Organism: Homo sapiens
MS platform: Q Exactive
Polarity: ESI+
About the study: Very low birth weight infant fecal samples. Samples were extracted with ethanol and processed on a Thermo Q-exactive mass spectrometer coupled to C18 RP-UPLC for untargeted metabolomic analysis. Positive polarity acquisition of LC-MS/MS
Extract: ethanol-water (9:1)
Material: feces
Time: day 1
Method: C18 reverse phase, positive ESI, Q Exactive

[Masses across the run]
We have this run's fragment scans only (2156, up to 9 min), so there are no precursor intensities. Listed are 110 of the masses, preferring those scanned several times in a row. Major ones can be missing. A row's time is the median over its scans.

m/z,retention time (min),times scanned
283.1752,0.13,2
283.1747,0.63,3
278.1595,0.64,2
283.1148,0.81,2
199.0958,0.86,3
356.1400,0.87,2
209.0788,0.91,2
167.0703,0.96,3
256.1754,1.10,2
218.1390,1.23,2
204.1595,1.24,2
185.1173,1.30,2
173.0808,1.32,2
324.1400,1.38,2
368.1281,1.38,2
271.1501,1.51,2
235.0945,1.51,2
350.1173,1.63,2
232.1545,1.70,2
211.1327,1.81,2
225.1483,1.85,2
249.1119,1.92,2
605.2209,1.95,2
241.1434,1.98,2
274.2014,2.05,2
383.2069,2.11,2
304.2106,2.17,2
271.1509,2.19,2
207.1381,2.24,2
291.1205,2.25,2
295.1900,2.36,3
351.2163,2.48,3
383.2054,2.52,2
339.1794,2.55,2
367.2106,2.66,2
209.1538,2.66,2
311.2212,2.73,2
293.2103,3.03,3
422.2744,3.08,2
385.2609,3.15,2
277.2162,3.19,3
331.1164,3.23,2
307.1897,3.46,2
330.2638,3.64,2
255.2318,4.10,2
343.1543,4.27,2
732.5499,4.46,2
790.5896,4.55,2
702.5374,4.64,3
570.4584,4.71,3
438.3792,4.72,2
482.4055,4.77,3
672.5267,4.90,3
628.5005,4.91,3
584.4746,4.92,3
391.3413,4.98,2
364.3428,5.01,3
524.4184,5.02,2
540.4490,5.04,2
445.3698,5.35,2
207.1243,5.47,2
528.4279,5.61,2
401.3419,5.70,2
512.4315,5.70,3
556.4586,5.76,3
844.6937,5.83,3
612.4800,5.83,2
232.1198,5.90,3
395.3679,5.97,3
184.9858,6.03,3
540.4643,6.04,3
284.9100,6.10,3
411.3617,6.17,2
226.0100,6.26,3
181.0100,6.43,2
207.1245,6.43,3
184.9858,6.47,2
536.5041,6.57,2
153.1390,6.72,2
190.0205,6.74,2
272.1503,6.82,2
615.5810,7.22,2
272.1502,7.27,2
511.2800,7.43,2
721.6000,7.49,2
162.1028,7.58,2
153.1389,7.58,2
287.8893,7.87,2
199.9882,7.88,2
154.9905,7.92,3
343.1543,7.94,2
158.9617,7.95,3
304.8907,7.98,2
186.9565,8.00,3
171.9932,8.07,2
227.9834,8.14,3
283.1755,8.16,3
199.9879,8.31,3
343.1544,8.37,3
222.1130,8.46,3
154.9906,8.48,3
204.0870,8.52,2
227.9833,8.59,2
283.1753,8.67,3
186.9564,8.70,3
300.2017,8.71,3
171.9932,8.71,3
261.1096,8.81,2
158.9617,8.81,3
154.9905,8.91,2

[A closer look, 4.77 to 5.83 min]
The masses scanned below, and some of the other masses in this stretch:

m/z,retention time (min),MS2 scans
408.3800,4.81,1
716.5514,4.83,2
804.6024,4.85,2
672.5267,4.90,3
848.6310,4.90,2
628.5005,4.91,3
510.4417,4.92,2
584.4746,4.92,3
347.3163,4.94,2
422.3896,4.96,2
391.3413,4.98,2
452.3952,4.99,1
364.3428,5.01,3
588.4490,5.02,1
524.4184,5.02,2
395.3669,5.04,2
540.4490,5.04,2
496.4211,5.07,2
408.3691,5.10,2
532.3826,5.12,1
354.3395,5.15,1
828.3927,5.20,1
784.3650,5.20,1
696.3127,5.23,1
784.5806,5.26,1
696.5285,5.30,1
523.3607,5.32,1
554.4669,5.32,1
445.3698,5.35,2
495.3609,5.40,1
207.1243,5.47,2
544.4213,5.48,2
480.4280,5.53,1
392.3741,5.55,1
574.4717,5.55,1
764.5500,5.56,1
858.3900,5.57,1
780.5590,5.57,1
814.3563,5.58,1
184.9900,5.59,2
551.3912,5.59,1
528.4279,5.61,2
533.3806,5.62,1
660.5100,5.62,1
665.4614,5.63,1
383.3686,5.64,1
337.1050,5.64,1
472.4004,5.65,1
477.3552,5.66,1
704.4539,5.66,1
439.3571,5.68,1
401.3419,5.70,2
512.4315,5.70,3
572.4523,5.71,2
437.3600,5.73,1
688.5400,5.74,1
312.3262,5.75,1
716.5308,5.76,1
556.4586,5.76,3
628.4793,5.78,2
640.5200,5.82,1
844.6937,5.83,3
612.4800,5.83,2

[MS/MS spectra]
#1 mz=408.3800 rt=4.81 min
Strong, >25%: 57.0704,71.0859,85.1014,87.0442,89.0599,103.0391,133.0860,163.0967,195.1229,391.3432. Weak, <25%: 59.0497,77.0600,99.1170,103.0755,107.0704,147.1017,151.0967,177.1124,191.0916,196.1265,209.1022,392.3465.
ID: Fragments with one fitting formula: 107.0704 C4H11O3+, 103.0391 C4H7O3+, 99.1170 C7H15+, 89.0599 C4H9O2+, 87.0442 C4H7O2+, 85.1014 C6H13+, 77.0600 C3H9O2+, 71.0859 C5H11+, 59.0497 C3H7O+, 57.0704 C4H9+.

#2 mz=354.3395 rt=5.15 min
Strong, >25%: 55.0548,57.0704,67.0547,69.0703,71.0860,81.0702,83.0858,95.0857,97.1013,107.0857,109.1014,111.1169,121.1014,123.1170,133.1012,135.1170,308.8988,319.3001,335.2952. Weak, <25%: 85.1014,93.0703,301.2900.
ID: Fragments with one fitting formula: 135.1170 C10H15+, 133.1012 C10H13+, 123.1170 C9H15+, 121.1014 C9H13+, 111.1169 C8H15+, 109.1014 C8H13+, 107.0857 C8H11+, 97.1013 C7H13+, 95.0857 C7H11+, 93.0703 C7H9+, 85.1014 C6H13+, 83.0858 C6H11+, 81.0702 C6H9+, 71.0860 C5H11+, 69.0703 C5H9+, 67.0547 C5H7+, 57.0704 C4H9+, 55.0548 C4H7+.

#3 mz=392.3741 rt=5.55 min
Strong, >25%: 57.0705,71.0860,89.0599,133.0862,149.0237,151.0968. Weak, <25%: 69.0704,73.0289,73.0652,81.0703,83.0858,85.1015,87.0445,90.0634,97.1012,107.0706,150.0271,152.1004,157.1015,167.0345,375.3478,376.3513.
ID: [M+NH4]+ of C22H46O4; a weak lead is 2-[2-(2-hexadecoxyethoxy)ethoxy]ethanol, CCCCCCCCCCCCCCCCOCCOCCOCCO or something close to it. Confidence 0.51.
Assigned peaks: 57.0705 C4H9+; 71.0860 C5H11+; 73.0289 C3H5O2+; 83.0858 C6H11+; 85.1015 C6H13+; 97.1012 C7H13+; 107.0706 C4H11O3+; 151.0968 C6H15O4+; 375.3478 C22H47O4+ (NH3 lost)

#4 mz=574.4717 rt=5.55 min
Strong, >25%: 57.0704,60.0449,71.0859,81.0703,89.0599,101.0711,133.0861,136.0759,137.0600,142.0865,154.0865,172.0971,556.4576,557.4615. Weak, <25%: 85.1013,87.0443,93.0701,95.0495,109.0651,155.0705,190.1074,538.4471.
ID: Fragments with one fitting formula: 109.0651 C7H9O+, 101.0711 C4H9N2O+, 95.0495 C6H7O+, 93.0701 C7H9+, 89.0599 C4H9O2+, 87.0443 C4H7O2+, 85.1013 C6H13+, 81.0703 C6H9+, 71.0859 C5H11+, 60.0449 C2H6NO+, 57.0704 C4H9+.

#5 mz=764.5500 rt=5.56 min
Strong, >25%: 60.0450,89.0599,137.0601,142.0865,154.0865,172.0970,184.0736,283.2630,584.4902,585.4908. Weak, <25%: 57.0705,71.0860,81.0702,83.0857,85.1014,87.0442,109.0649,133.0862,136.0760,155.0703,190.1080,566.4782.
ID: Fragments with one fitting formula: 89.0599 C4H9O2+, 87.0442 C4H7O2+, 85.1014 C6H13+, 83.0857 C6H11+, 81.0702 C6H9+, 71.0860 C5H11+, 60.0450 C2H6NO+, 57.0705 C4H9+.

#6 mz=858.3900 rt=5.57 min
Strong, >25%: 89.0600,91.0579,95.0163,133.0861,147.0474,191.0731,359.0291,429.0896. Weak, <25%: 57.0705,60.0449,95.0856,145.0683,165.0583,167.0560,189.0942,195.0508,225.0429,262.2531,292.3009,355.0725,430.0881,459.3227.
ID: Fragments with one fitting formula: 95.0856 C7H11+, 89.0600 C4H9O2+, 60.0449 C2H6NO+, 57.0705 C4H9+.

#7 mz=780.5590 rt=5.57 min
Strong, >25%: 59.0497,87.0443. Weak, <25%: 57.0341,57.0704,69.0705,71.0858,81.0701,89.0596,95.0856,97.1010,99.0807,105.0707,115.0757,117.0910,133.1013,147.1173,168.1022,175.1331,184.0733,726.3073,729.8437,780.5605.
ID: Fragments with one fitting formula: 115.0757 C6H11O2+, 89.0596 C4H9O2+, 87.0443 C4H7O2+, 71.0858 C5H11+, 69.0705 C5H9+, 59.0497 C3H7O+, 57.0704 C4H9+, 57.0341 C3H5O+.

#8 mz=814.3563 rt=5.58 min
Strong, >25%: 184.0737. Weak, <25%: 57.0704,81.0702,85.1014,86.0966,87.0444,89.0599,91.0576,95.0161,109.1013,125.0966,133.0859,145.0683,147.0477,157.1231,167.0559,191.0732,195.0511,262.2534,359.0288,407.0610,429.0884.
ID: Fragments with one fitting formula: 89.0599 C4H9O2+, 86.0966 C5H12N+, 81.0702 C6H9+.

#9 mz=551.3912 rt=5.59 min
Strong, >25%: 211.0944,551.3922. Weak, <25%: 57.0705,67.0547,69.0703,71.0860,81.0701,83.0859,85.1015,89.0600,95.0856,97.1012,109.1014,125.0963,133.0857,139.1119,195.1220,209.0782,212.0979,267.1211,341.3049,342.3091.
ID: Best ion formula, uncertain: C30H56NaO7+.
Assigned peaks: 57.0705 C4H9+; 69.0703 C5H9+; 71.0860 C5H11+; 81.0701 C6H9+; 83.0859 C6H11+; 85.1015 C6H13+; 95.0856 C7H11+; 97.1012 C7H13+; 109.1014 C8H13+; 125.0963 C8H13O+; 195.1220 C8H19O5+; 209.0782 C9H14NaO4+; 211.0944 C9H16NaO4+; 267.1211 C12H20NaO5+; 341.3049 C21H41O3+; 551.3922 precursor

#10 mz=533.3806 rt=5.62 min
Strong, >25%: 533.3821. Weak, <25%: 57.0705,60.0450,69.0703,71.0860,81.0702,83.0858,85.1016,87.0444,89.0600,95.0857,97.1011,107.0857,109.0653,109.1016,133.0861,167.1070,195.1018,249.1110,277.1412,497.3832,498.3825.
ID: Likely formula C30H54O6 ([M+Na]+, ion C30H54NaO6+). A better scan would help confirm this. Confidence 0.77.
Assigned peaks: 57.0705 C4H9+; 69.0703 C5H9+; 71.0860 C5H11+; 81.0702 C6H9+; 83.0858 C6H11+; 85.1016 C6H13+; 87.0444 C4H7O2+; 95.0857 C7H11+; 97.1011 C7H13+; 107.0857 C8H11+; 109.0653 C7H9O+; 109.1016 C8H13+; 167.1070 C10H15O2+; 195.1018 C11H15O3+; 277.1412 C14H22NaO4+; 533.3821 precursor

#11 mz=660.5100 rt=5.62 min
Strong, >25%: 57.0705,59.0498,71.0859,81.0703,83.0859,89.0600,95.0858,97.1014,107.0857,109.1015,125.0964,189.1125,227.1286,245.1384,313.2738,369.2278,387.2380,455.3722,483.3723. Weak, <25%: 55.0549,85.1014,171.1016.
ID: Fragments with one fitting formula: 125.0964 C8H13O+, 109.1015 C8H13+, 107.0857 C8H11+, 97.1014 C7H13+, 95.0858 C7H11+, 89.0600 C4H9O2+, 85.1014 C6H13+, 83.0859 C6H11+, 81.0703 C6H9+, 71.0859 C5H11+, 59.0498 C3H7O+, 57.0705 C4H9+, 55.0549 C4H7+.

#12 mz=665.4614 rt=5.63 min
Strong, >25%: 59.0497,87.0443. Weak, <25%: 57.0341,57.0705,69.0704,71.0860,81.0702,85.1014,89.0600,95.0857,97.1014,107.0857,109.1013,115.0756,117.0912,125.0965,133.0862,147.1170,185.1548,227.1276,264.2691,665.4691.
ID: Best ion formula, uncertain: C36H66NaO9+.
Assigned peaks: 57.0341 C3H5O+; 57.0705 C4H9+; 59.0497 C3H7O+; 71.0860 C5H11+; 81.0702 C6H9+; 85.1014 C6H13+; 87.0443 C4H7O2+; 95.0857 C7H11+; 107.0857 C8H11+; 117.0912 C6H13O2+; 185.1548 C11H21O2+; 227.1276 C12H19O4+

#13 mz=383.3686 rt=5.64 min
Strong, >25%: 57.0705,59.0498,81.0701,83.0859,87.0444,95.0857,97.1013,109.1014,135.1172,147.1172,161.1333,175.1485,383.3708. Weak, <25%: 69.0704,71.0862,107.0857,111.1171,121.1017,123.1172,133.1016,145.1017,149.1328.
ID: Fragments with one fitting formula: 161.1333 C12H17+, 149.1328 C11H17+, 147.1172 C11H15+, 145.1017 C11H13+, 135.1172 C10H15+, 133.1016 C10H13+, 123.1172 C9H15+, 121.1017 C9H13+, 111.1171 C8H15+, 109.1014 C8H13+, 107.0857 C8H11+, 97.1013 C7H13+, 95.0857 C7H11+, 87.0444 C4H7O2+, 83.0859 C6H11+, 81.0701 C6H9+, 71.0862 C5H11+, 69.0704 C5H9+, 59.0498 C3H7O+, 57.0705 C4H9+.

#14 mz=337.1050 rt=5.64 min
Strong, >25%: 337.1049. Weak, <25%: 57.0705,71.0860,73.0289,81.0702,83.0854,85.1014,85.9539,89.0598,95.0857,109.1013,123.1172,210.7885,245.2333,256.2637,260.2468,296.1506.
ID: Best ion formula, uncertain: C18H18NaO5+. A better scan would help confirm this.

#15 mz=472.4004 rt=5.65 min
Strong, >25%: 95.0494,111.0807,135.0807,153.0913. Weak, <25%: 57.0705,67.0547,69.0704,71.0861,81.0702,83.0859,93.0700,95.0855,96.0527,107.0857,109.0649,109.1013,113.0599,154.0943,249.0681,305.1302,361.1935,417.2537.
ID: Best ion formula, uncertain: C27H54NO5+. A better scan would help confirm this. Confidence 0.62.
Assigned peaks: 57.0705 C4H9+; 71.0861 C5H11+; 81.0702 C6H9+; 93.0700 C7H9+; 95.0494 C6H7O+; 95.0855 C7H11+; 107.0857 C8H11+; 109.0649 C7H9O+; 111.0807 C7H11O+; 113.0599 C6H9O2+; 135.0807 C9H11O+; 153.0913 C9H13O2+

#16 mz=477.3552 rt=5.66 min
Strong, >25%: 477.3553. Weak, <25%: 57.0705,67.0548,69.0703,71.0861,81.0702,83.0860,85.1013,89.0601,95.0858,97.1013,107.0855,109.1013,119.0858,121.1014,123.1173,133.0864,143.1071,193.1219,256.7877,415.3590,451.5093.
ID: Best ion formula, uncertain: C27H50NaO5+. A better scan would help confirm this. Confidence 0.90.
Assigned peaks: 57.0705 C4H9+; 67.0548 C5H7+; 69.0703 C5H9+; 71.0861 C5H11+; 81.0702 C6H9+; 83.0860 C6H11+; 85.1013 C6H13+; 95.0858 C7H11+; 97.1013 C7H13+; 107.0855 C8H11+; 109.1013 C8H13+; 119.0858 C9H11+; 121.1014 C9H13+; 123.1173 C9H15+; 143.1071 C8H15O2+; 193.1219 C12H17O2+; 477.3553 precursor

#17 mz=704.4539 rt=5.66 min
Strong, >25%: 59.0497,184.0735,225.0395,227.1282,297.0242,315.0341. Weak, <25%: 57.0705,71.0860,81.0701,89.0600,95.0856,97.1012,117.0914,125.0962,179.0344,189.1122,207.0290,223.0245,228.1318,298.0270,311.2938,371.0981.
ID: Fragments with one fitting formula: 117.0914 C6H13O2+, 97.1012 C7H13+, 95.0856 C7H11+, 89.0600 C4H9O2+, 81.0701 C6H9+, 71.0860 C5H11+, 59.0497 C3H7O+, 57.0705 C4H9+. Ranked ion formulas (unconfirmed): C36H67NO10P+, score 0.08.

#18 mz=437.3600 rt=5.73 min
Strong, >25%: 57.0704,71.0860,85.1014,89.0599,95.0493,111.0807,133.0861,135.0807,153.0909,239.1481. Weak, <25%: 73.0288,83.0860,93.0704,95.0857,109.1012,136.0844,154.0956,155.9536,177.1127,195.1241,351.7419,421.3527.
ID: Best ion formula, uncertain: C27H49O4+. Confidence 0.81.
Assigned peaks: 57.0704 C4H9+; 71.0860 C5H11+; 73.0288 C3H5O2+; 83.0860 C6H11+; 85.1014 C6H13+; 93.0704 C7H9+; 95.0493 C6H7O+; 95.0857 C7H11+; 109.1012 C8H13+; 111.0807 C7H11O+; 135.0807 C9H11O+; 153.0909 C9H13O2+

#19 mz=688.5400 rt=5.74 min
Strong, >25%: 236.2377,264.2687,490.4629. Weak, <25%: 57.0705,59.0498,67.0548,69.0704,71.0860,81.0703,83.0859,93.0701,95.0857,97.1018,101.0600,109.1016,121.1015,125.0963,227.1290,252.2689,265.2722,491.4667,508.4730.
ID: Probably HexCer 32:1;O3, C38H73NO9, as [M+H]+. Confidence 0.72.
Assigned peaks: 57.0705 C4H9+; 59.0498 C3H7O+; 67.0548 C5H7+; 69.0704 C5H9+; 71.0860 C5H11+; 81.0703 C6H9+; 83.0859 C6H11+; 93.0701 C7H9+; 95.0857 C7H11+; 97.1018 C7H13+; 101.0600 C5H9O2+; 109.1016 C8H13+; 121.1015 C9H13+; 125.0963 C8H13O+; 227.1290 C12H19O4+; 236.2377 C16H30N+; 252.2689 C17H34N+; 264.2687 C18H34N+; 490.4629 C32H60NO2+ (C6H14O7 lost); 508.4730 C32H62NO3+ (C6H12O6 lost)

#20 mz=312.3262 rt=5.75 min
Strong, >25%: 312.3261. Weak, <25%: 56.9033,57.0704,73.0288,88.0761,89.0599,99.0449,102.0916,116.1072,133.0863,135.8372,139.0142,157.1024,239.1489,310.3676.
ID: Composition C20H42NO+; not identified further. A better scan would help confirm this.

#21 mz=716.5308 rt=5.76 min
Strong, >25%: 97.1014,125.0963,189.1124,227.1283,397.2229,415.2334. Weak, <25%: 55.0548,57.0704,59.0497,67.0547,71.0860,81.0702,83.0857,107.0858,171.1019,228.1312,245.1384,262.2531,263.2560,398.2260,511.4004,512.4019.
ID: Best ion formula, uncertain: C39H74NO10+.
Assigned peaks: 55.0548 C4H7+; 57.0704 C4H9+; 59.0497 C3H7O+; 67.0547 C5H7+; 71.0860 C5H11+; 81.0702 C6H9+; 83.0857 C6H11+; 97.1014 C7H13+; 107.0858 C8H11+; 125.0963 C8H13O+; 171.1019 C9H15O3+; 189.1124 C9H17O4+; 227.1283 C12H19O4+; 245.1384 C12H21O5+; 262.2531 C18H32N+; 415.2334 C21H35O8+; 511.4004 C30H55O6+

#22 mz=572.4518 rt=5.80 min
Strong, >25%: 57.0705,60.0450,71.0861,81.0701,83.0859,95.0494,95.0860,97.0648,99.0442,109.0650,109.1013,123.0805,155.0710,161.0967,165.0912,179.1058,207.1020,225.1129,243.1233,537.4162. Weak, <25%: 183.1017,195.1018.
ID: Best ion formula, uncertain: C32H62NO7+. Confidence 0.78.
Assigned peaks: 57.0705 C4H9+; 71.0861 C5H11+; 81.0701 C6H9+; 83.0859 C6H11+; 95.0494 C6H7O+; 95.0860 C7H11+; 97.0648 C6H9O+; 99.0442 C5H7O2+; 109.0650 C7H9O+; 109.1013 C8H13+; 123.0805 C8H11O+; 155.0710 C8H11O3+; 161.0967 C11H13O+; 165.0912 C10H13O2+; 179.1058 C11H15O2+; 183.1017 C10H15O3+; 195.1018 C11H15O3+; 207.1020 C12H15O3+; 225.1129 C12H17O4+; 243.1233 C12H19O5+; 537.4162 C32H57O6+ (H2O + NH3 lost)

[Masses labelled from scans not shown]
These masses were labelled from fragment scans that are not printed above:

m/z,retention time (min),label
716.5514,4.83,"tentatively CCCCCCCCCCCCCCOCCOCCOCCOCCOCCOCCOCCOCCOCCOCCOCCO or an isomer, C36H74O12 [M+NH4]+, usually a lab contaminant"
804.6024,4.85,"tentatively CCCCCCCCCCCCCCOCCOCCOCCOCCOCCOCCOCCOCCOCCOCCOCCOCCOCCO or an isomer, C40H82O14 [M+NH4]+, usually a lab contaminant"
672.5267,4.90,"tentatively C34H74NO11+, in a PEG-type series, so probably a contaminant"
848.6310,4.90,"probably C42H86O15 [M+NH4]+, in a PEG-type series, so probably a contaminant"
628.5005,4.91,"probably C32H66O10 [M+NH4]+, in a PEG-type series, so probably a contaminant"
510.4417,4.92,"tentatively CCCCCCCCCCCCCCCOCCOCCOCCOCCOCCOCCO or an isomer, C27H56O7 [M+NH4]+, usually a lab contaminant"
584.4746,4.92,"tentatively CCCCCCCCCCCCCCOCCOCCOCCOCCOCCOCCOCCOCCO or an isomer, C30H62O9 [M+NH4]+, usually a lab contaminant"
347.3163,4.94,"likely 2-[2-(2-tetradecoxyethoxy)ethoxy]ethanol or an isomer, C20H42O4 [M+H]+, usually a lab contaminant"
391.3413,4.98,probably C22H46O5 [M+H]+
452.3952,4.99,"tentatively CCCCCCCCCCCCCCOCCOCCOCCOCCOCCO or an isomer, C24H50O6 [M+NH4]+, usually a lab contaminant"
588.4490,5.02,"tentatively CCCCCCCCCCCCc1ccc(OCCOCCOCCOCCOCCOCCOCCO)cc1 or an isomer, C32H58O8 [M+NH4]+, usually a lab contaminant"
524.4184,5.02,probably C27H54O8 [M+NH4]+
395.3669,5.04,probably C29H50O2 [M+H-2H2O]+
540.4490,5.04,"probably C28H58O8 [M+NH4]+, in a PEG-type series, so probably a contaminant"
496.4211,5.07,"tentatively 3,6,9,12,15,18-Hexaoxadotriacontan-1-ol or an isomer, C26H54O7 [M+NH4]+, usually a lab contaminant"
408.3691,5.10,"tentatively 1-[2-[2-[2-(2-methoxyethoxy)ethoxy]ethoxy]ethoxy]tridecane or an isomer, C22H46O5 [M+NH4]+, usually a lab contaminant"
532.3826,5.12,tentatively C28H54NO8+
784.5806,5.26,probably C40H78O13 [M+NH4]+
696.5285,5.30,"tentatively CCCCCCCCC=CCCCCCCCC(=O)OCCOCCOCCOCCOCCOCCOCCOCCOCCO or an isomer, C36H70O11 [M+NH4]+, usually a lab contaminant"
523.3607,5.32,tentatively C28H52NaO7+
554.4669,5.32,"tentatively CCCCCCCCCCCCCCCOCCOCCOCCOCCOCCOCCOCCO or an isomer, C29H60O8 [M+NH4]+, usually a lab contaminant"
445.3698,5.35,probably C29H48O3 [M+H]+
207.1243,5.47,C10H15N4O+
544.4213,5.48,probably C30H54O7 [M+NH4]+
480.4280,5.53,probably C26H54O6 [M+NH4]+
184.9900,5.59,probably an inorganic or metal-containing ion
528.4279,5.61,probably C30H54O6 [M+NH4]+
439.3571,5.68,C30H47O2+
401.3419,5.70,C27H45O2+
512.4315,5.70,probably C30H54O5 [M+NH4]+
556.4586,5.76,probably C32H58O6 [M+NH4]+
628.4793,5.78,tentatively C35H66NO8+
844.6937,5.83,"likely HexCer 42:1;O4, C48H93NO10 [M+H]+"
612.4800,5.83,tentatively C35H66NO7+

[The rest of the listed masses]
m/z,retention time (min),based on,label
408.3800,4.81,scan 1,unlabelled
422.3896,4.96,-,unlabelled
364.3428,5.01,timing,"probably [M+NH4]+ of the molecule that gives 347.3163 (likely 2-[2-(2-tetradecoxyethoxy)ethoxy]ethanol or an isomer), usually a lab contaminant"
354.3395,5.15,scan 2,unlabelled
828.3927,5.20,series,"probably an ethoxylated polymer, in a series 44.026 Da apart in neutral mass"
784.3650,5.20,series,"probably an ethoxylated polymer, in a series 44.026 Da apart in neutral mass"
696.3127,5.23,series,"probably an ethoxylated polymer, in a series 44.026 Da apart in neutral mass"
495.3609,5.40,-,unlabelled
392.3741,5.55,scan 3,"tentatively 2-[2-(2-hexadecoxyethoxy)ethoxy]ethanol or an isomer, C22H46O4 [M+NH4]+, usually a lab contaminant"
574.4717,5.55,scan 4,unlabelled
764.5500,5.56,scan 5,unlabelled
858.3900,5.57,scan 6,unlabelled
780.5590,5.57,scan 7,unlabelled
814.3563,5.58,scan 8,unlabelled
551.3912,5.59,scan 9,tentatively C30H56NaO7+
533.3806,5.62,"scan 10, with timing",probably [M+Na]+ of the molecule that gives 528.4279 (C30H54O6)
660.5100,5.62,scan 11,unlabelled
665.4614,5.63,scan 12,tentatively C36H66NaO9+
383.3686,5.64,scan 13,unlabelled
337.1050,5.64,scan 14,tentatively C18H18NaO5+
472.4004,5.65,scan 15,tentatively C27H54NO5+
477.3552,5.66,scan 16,tentatively C27H50NaO5+
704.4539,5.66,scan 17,unlabelled
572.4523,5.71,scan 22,tentatively C32H62NO7+
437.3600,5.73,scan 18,tentatively C27H49O4+
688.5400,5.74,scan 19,"likely HexCer 32:1;O3, C38H73NO9 [M+H]+"
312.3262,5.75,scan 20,probably C20H42NO+
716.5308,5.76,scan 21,tentatively C39H74NO10+
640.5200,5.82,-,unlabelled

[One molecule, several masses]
- At 4.94 min, 2 masses probably come from one molecule, likely 2-[2-(2-tetradecoxyethoxy)ethoxy]ethanol or an isomer (C20H42O4), usually a lab contaminant: 347.3163 [M+H]+ and 364.3428 [M+NH4]+.
- At 5.61 min, 2 masses probably come from one molecule, C30H54O6: 528.4279 [M+NH4]+ and 533.3806 [M+Na]+.